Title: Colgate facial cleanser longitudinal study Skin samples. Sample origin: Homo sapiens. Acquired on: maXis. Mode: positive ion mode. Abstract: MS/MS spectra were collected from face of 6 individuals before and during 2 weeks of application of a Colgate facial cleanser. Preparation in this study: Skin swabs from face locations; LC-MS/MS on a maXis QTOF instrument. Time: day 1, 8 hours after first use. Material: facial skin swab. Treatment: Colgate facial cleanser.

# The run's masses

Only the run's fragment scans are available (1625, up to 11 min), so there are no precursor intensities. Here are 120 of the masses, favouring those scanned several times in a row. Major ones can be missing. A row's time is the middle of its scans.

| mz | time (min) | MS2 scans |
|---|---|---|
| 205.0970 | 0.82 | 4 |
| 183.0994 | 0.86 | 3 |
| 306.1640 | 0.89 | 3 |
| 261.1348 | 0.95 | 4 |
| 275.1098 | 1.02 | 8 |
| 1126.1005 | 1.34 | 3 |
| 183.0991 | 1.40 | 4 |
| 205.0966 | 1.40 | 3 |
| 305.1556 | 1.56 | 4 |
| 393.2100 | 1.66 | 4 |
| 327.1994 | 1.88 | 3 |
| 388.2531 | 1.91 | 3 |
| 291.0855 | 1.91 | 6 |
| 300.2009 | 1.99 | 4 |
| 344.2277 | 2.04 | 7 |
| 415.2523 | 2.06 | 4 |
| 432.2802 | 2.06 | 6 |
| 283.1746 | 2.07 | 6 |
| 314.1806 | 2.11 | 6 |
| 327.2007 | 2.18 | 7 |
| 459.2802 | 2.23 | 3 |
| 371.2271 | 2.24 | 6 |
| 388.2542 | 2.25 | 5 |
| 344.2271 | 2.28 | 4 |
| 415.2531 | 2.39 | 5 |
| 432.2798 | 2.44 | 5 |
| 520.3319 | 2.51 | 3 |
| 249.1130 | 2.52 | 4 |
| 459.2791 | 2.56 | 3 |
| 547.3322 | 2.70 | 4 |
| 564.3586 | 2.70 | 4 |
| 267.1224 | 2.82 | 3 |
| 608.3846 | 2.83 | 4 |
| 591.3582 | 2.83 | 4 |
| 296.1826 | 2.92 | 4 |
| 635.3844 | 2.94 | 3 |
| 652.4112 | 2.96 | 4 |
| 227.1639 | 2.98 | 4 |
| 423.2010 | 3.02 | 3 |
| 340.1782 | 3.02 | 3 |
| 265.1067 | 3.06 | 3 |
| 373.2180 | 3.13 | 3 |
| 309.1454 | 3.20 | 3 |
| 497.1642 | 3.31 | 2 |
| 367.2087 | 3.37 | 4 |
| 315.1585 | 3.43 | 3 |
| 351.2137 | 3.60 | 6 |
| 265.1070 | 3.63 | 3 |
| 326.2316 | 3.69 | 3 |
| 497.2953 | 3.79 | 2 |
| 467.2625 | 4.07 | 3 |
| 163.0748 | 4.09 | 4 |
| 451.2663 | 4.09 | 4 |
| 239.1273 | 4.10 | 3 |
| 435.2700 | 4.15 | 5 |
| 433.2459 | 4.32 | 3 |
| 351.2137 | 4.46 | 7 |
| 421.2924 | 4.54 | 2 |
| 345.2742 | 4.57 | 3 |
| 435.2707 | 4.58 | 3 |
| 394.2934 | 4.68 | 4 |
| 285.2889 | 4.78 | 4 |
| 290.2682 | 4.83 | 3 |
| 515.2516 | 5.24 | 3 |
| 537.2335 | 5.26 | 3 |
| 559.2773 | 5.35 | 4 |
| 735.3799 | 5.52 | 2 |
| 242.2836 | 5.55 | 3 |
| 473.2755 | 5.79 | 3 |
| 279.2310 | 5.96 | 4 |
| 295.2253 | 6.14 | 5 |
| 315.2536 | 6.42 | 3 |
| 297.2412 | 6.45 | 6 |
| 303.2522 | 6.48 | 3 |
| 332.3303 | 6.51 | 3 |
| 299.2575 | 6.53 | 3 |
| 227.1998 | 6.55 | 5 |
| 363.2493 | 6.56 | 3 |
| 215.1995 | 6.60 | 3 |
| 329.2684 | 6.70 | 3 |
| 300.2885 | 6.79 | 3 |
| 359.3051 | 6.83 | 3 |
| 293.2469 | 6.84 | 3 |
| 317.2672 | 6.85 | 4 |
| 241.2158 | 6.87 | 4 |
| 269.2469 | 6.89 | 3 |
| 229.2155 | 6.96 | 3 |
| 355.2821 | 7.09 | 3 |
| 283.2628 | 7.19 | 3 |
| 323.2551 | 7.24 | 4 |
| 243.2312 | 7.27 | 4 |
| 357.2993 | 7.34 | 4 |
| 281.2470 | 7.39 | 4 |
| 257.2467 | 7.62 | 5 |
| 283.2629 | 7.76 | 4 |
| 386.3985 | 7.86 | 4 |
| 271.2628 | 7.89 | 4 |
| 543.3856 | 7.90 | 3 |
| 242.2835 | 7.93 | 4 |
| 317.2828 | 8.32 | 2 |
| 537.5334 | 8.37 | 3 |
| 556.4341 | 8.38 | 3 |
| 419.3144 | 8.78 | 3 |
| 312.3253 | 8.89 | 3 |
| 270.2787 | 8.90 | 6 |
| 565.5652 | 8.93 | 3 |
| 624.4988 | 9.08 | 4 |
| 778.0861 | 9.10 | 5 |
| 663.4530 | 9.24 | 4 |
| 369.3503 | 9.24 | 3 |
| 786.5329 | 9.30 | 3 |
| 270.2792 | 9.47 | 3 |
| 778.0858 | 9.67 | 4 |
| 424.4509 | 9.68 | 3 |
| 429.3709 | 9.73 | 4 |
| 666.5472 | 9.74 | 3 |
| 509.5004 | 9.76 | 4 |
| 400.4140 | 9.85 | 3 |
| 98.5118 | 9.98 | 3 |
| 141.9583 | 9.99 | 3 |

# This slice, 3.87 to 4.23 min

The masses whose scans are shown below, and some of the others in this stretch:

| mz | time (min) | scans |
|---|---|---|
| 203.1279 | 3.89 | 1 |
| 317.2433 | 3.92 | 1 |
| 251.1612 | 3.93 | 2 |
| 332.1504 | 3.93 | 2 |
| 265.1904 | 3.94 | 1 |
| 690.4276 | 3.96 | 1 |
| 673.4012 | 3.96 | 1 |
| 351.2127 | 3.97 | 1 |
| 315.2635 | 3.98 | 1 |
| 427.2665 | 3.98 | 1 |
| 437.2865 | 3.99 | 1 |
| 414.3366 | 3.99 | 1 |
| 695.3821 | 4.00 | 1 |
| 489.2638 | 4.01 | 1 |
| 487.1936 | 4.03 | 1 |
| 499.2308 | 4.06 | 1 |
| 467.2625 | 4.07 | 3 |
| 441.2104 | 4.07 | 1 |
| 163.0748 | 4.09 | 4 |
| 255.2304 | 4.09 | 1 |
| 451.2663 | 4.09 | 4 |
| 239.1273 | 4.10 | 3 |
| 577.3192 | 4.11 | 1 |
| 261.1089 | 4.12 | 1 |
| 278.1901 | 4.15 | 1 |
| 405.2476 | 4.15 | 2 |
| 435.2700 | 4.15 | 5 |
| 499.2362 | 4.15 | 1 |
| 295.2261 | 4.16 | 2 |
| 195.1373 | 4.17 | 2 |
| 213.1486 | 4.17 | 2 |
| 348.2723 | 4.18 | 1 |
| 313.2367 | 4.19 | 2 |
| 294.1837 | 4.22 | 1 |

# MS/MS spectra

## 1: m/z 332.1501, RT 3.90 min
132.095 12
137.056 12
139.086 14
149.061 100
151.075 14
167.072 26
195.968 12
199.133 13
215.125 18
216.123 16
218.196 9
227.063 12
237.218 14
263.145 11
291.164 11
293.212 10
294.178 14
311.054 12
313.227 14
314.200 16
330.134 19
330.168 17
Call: Tentative composition C18H22NO5+. A better scan would help confirm this.

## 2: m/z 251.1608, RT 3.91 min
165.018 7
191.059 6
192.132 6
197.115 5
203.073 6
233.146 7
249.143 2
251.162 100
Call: The ion is C13H24NaO3+. A better scan would help confirm this.

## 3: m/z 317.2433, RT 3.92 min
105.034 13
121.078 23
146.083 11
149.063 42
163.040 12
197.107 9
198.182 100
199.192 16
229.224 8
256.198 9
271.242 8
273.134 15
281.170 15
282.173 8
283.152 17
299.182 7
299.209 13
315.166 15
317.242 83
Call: Tentative composition C16H33N2O4+. A better scan would help confirm this.

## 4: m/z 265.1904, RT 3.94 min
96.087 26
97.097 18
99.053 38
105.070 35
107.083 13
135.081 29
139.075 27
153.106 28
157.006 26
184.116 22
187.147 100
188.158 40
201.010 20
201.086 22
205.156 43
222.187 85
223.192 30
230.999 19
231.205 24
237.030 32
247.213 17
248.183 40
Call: Low-mass fragments fit 135.081 C9H11O+, 105.070 C8H9+. Formula: undetermined. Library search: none.

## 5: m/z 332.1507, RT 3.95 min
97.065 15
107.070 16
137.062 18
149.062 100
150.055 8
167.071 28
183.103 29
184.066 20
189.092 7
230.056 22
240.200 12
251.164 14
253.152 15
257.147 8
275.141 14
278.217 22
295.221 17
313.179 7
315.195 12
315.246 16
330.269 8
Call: Tentative composition C18H22NO5+. A better scan would help confirm this. Much of the strong signal is not assigned to this ion.

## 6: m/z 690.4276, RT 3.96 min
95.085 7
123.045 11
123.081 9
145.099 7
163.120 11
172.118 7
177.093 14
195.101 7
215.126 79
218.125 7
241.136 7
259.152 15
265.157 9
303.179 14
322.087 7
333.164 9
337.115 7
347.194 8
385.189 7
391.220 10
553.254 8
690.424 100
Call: Low-mass fragments fit 172.118 C6H14N5O+, 95.085 C7H11+. Formula: undetermined. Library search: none.

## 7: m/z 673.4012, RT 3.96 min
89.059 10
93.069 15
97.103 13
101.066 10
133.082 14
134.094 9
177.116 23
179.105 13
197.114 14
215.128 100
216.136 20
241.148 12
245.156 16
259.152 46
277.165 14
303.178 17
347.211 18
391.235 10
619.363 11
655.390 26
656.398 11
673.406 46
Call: Neutral losses: H2O to 655.390. Low-mass fragments fit 89.059 C4H9O2+. Formula: undetermined. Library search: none.

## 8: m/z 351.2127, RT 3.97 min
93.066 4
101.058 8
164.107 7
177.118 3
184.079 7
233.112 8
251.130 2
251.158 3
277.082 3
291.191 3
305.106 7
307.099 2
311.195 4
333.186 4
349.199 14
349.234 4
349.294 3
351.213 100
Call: The ion is C20H31O5+. A better scan would help confirm this.

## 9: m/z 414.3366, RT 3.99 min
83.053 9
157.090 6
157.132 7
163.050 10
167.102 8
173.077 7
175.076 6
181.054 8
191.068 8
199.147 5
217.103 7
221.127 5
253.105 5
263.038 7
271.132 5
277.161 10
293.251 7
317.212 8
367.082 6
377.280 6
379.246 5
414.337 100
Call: Tentative composition C27H44NO2+.

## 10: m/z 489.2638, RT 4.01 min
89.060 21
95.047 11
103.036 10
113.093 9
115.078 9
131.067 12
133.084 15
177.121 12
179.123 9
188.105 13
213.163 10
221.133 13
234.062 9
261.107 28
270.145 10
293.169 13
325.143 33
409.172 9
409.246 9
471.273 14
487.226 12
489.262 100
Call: Tentative composition C22H42NaO10+. The call may need more than this one scan.

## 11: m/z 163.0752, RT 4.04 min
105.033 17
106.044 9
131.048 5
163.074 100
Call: Tentative composition C10H11O2+. May be an in-source fragment.
Peak formulas, by exact mass:
105.033 = C7H5O+ loss of C3H6O
131.048 = C9H7O+ loss of CH4O
163.074 = precursor

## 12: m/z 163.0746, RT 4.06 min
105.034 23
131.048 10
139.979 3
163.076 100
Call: The ion is C10H11O2+. May be an in-source fragment.
Peak formulas, by exact mass:
105.034 = C7H5O+ loss of C3H6O
131.048 = C9H7O+ loss of CH4O
163.076 = precursor

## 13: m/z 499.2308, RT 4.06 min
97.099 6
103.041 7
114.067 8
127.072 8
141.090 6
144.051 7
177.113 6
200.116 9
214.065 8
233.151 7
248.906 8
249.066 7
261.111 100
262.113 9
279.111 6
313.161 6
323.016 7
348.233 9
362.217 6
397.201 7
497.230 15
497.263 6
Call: Tentative composition C26H36NaO8+. A better scan would help confirm this.
Peak formulas, by exact mass:
127.072 = C5H12NaO2+
141.090 = C8H13O2+
177.113 = C8H17O4+
233.151 = C13H22NaO2+

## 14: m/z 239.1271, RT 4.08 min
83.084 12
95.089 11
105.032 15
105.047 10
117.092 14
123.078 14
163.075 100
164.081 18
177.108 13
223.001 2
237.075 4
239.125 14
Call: Likely formula C13H18O4 ([M+H]+, ion C13H19O4+). A better scan would help confirm this.
Peak formulas, by exact mass:
83.084 = C6H11+
105.032 = C7H5O+
117.092 = C6H13O2+
163.075 = C10H11O2+ loss of C3H8O2
239.125 = precursor

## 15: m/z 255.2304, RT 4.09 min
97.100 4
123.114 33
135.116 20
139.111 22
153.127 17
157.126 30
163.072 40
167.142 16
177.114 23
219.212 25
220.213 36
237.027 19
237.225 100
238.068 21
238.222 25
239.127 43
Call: Likely formula C16H30O2 ([M+H]+, ion C16H31O2+). Much of the strong signal is not assigned to this ion.

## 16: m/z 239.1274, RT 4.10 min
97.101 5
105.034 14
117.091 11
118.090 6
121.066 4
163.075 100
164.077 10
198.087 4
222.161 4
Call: Likely formula C13H18O4 ([M+H]+, ion C13H19O4+).
Peak formulas, by exact mass:
97.101 = C7H13+
105.034 = C7H5O+
117.091 = C6H13O2+
163.075 = C10H11O2+ loss of C3H8O2

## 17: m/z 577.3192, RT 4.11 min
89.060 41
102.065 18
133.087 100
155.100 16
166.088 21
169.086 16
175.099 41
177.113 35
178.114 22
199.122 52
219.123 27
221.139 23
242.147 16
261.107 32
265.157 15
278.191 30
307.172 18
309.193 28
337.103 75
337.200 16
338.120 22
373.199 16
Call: Low-mass fragments fit 102.065 C3H8N3O+, 89.060 C4H9O2+. Commonly read as 89.060 (polyethylene glycol unit), though other structures fit. Formula: undetermined. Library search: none.

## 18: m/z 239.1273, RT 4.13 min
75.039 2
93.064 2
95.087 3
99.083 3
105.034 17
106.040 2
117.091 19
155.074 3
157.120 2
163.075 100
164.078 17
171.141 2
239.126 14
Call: Likely formula C13H18O4 ([M+H]+, ion C13H19O4+).
Peak formulas, by exact mass:
105.034 = C7H5O+
117.091 = C6H13O2+
163.075 = C10H11O2+ loss of C3H8O2
239.126 = precursor

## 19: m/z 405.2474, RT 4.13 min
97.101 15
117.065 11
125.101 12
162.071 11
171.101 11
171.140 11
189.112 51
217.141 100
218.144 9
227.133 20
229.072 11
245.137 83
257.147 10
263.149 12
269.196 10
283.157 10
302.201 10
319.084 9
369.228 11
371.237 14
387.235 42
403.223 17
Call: The ion is C20H37O8+. A better scan would help confirm this.

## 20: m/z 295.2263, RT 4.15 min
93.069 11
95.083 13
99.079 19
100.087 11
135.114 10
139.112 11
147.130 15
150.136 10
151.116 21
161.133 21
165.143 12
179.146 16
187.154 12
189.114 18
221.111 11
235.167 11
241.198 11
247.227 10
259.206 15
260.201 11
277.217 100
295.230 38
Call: The ion is C18H31O3+.
Peak formulas, by exact mass:
93.069 = C7H9+
99.079 = C6H11O+
139.112 = C9H15O+
161.133 = C12H17+
259.206 = C18H27O+ loss of 2 H2O
277.217 = C18H29O2+ loss of H2O

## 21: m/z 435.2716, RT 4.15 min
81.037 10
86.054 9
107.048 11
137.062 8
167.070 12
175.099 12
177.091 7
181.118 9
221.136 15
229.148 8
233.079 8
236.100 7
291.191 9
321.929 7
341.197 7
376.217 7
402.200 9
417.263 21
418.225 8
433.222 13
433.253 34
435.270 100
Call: Neutral losses: H2O to 417.263. Formula: undetermined. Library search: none.

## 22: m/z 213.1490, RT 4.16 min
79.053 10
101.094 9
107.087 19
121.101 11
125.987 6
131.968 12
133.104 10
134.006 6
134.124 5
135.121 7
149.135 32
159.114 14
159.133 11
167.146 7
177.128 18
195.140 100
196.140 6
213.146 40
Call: The ion is C12H21O3+. A better scan would help confirm this.

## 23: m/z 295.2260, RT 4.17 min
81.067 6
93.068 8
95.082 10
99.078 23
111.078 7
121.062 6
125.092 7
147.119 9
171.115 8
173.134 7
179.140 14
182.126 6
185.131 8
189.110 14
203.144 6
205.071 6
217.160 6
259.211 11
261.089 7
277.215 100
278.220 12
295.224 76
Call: The ion is C18H31O3+.
Peak formulas, by exact mass:
277.215 = C18H29O2+ loss of H2O
295.224 = precursor

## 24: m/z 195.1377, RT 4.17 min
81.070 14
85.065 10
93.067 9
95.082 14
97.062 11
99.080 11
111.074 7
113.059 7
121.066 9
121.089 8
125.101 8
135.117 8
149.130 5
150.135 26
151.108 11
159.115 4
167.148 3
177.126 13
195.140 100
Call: Neutral losses: C2H4O2 to 135.117. Low-mass fragments fit 135.117 C10H15+, 121.066 C8H9O+, 81.070 C6H9+. Formula: undetermined. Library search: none.

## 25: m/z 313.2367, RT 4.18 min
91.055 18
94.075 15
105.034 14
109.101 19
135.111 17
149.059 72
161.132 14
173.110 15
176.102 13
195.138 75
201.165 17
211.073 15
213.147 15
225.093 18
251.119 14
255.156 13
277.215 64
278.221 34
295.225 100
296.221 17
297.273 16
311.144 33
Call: Likely formula C18H32O4 ([M+H]+, ion C18H33O4+).
Peak formulas, by exact mass:
91.055 = C7H7+
105.034 = C7H5O+
109.101 = C8H13+
149.059 = C9H9O2+
161.132 = C12H17+
195.138 = C12H19O2+
201.165 = C15H21+
213.147 = C12H21O3+
277.215 = C18H29O2+ loss of 2 H2O
295.225 = C18H31O3+ loss of H2O

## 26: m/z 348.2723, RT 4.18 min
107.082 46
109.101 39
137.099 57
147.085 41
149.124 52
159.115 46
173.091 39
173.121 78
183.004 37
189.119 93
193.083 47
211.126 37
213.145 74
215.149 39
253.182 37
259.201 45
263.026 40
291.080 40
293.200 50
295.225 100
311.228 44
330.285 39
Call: The ion is C18H38NO5+. A better scan would help confirm this. Much of the strong signal is not assigned to this ion.

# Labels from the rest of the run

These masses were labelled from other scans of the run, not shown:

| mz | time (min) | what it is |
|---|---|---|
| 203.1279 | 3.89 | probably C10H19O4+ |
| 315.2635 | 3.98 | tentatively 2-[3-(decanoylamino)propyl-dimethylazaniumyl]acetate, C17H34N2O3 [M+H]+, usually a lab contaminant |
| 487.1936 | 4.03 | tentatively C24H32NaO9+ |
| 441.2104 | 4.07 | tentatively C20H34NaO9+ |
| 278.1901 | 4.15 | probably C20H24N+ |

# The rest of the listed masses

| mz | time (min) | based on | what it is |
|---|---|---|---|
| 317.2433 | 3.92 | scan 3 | tentatively C16H33N2O4+ |
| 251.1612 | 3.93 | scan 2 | probably C13H24NaO3+ |
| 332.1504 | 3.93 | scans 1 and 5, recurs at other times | tentatively C18H22NO5+ (perhaps background, or a peak's tail) |
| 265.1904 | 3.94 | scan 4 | unlabelled |
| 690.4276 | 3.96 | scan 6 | unlabelled |
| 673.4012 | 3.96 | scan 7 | unlabelled |
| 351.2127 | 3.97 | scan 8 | probably C20H31O5+ |
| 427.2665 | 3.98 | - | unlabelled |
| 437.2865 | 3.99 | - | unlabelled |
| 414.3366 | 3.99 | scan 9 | tentatively C27H44NO2+ |
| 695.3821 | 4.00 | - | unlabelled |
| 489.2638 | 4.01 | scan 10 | tentatively C22H42NaO10+ |
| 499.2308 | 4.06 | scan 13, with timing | probably [2M+Na]+ of the molecule that gives 239.1273 (C13H18O4) |
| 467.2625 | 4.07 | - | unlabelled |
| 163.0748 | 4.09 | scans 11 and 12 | tentatively C10H11O2+ |
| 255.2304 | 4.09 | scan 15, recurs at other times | probably C16H30O2 [M+H]+ (the spectrum may be mixed) (perhaps background, or a peak's tail) |
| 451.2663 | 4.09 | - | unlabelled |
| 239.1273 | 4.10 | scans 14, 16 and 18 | probably C13H18O4 [M+H]+ |
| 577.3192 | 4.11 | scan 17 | unlabelled |
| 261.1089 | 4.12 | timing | probably [M+Na]+ of the molecule that gives 239.1273 (C13H18O4) |
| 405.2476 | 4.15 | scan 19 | probably C20H37O8+ |
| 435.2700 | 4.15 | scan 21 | unlabelled |
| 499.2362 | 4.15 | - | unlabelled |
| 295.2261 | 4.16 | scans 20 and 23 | C18H31O3+ |
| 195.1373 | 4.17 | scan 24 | unlabelled |
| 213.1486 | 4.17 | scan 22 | probably C12H21O3+ |
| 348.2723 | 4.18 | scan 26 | probably C18H38NO5+ (the spectrum may be mixed) |
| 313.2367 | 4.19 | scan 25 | probably C18H32O4 [M+H]+ |
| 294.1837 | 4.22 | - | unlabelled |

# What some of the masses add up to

- At 4.10 min, 3 masses probably come from one molecule, C13H18O4: 239.1273 [M+H]+, 261.1089 [M+Na]+ and 499.2308 [2M+Na]+.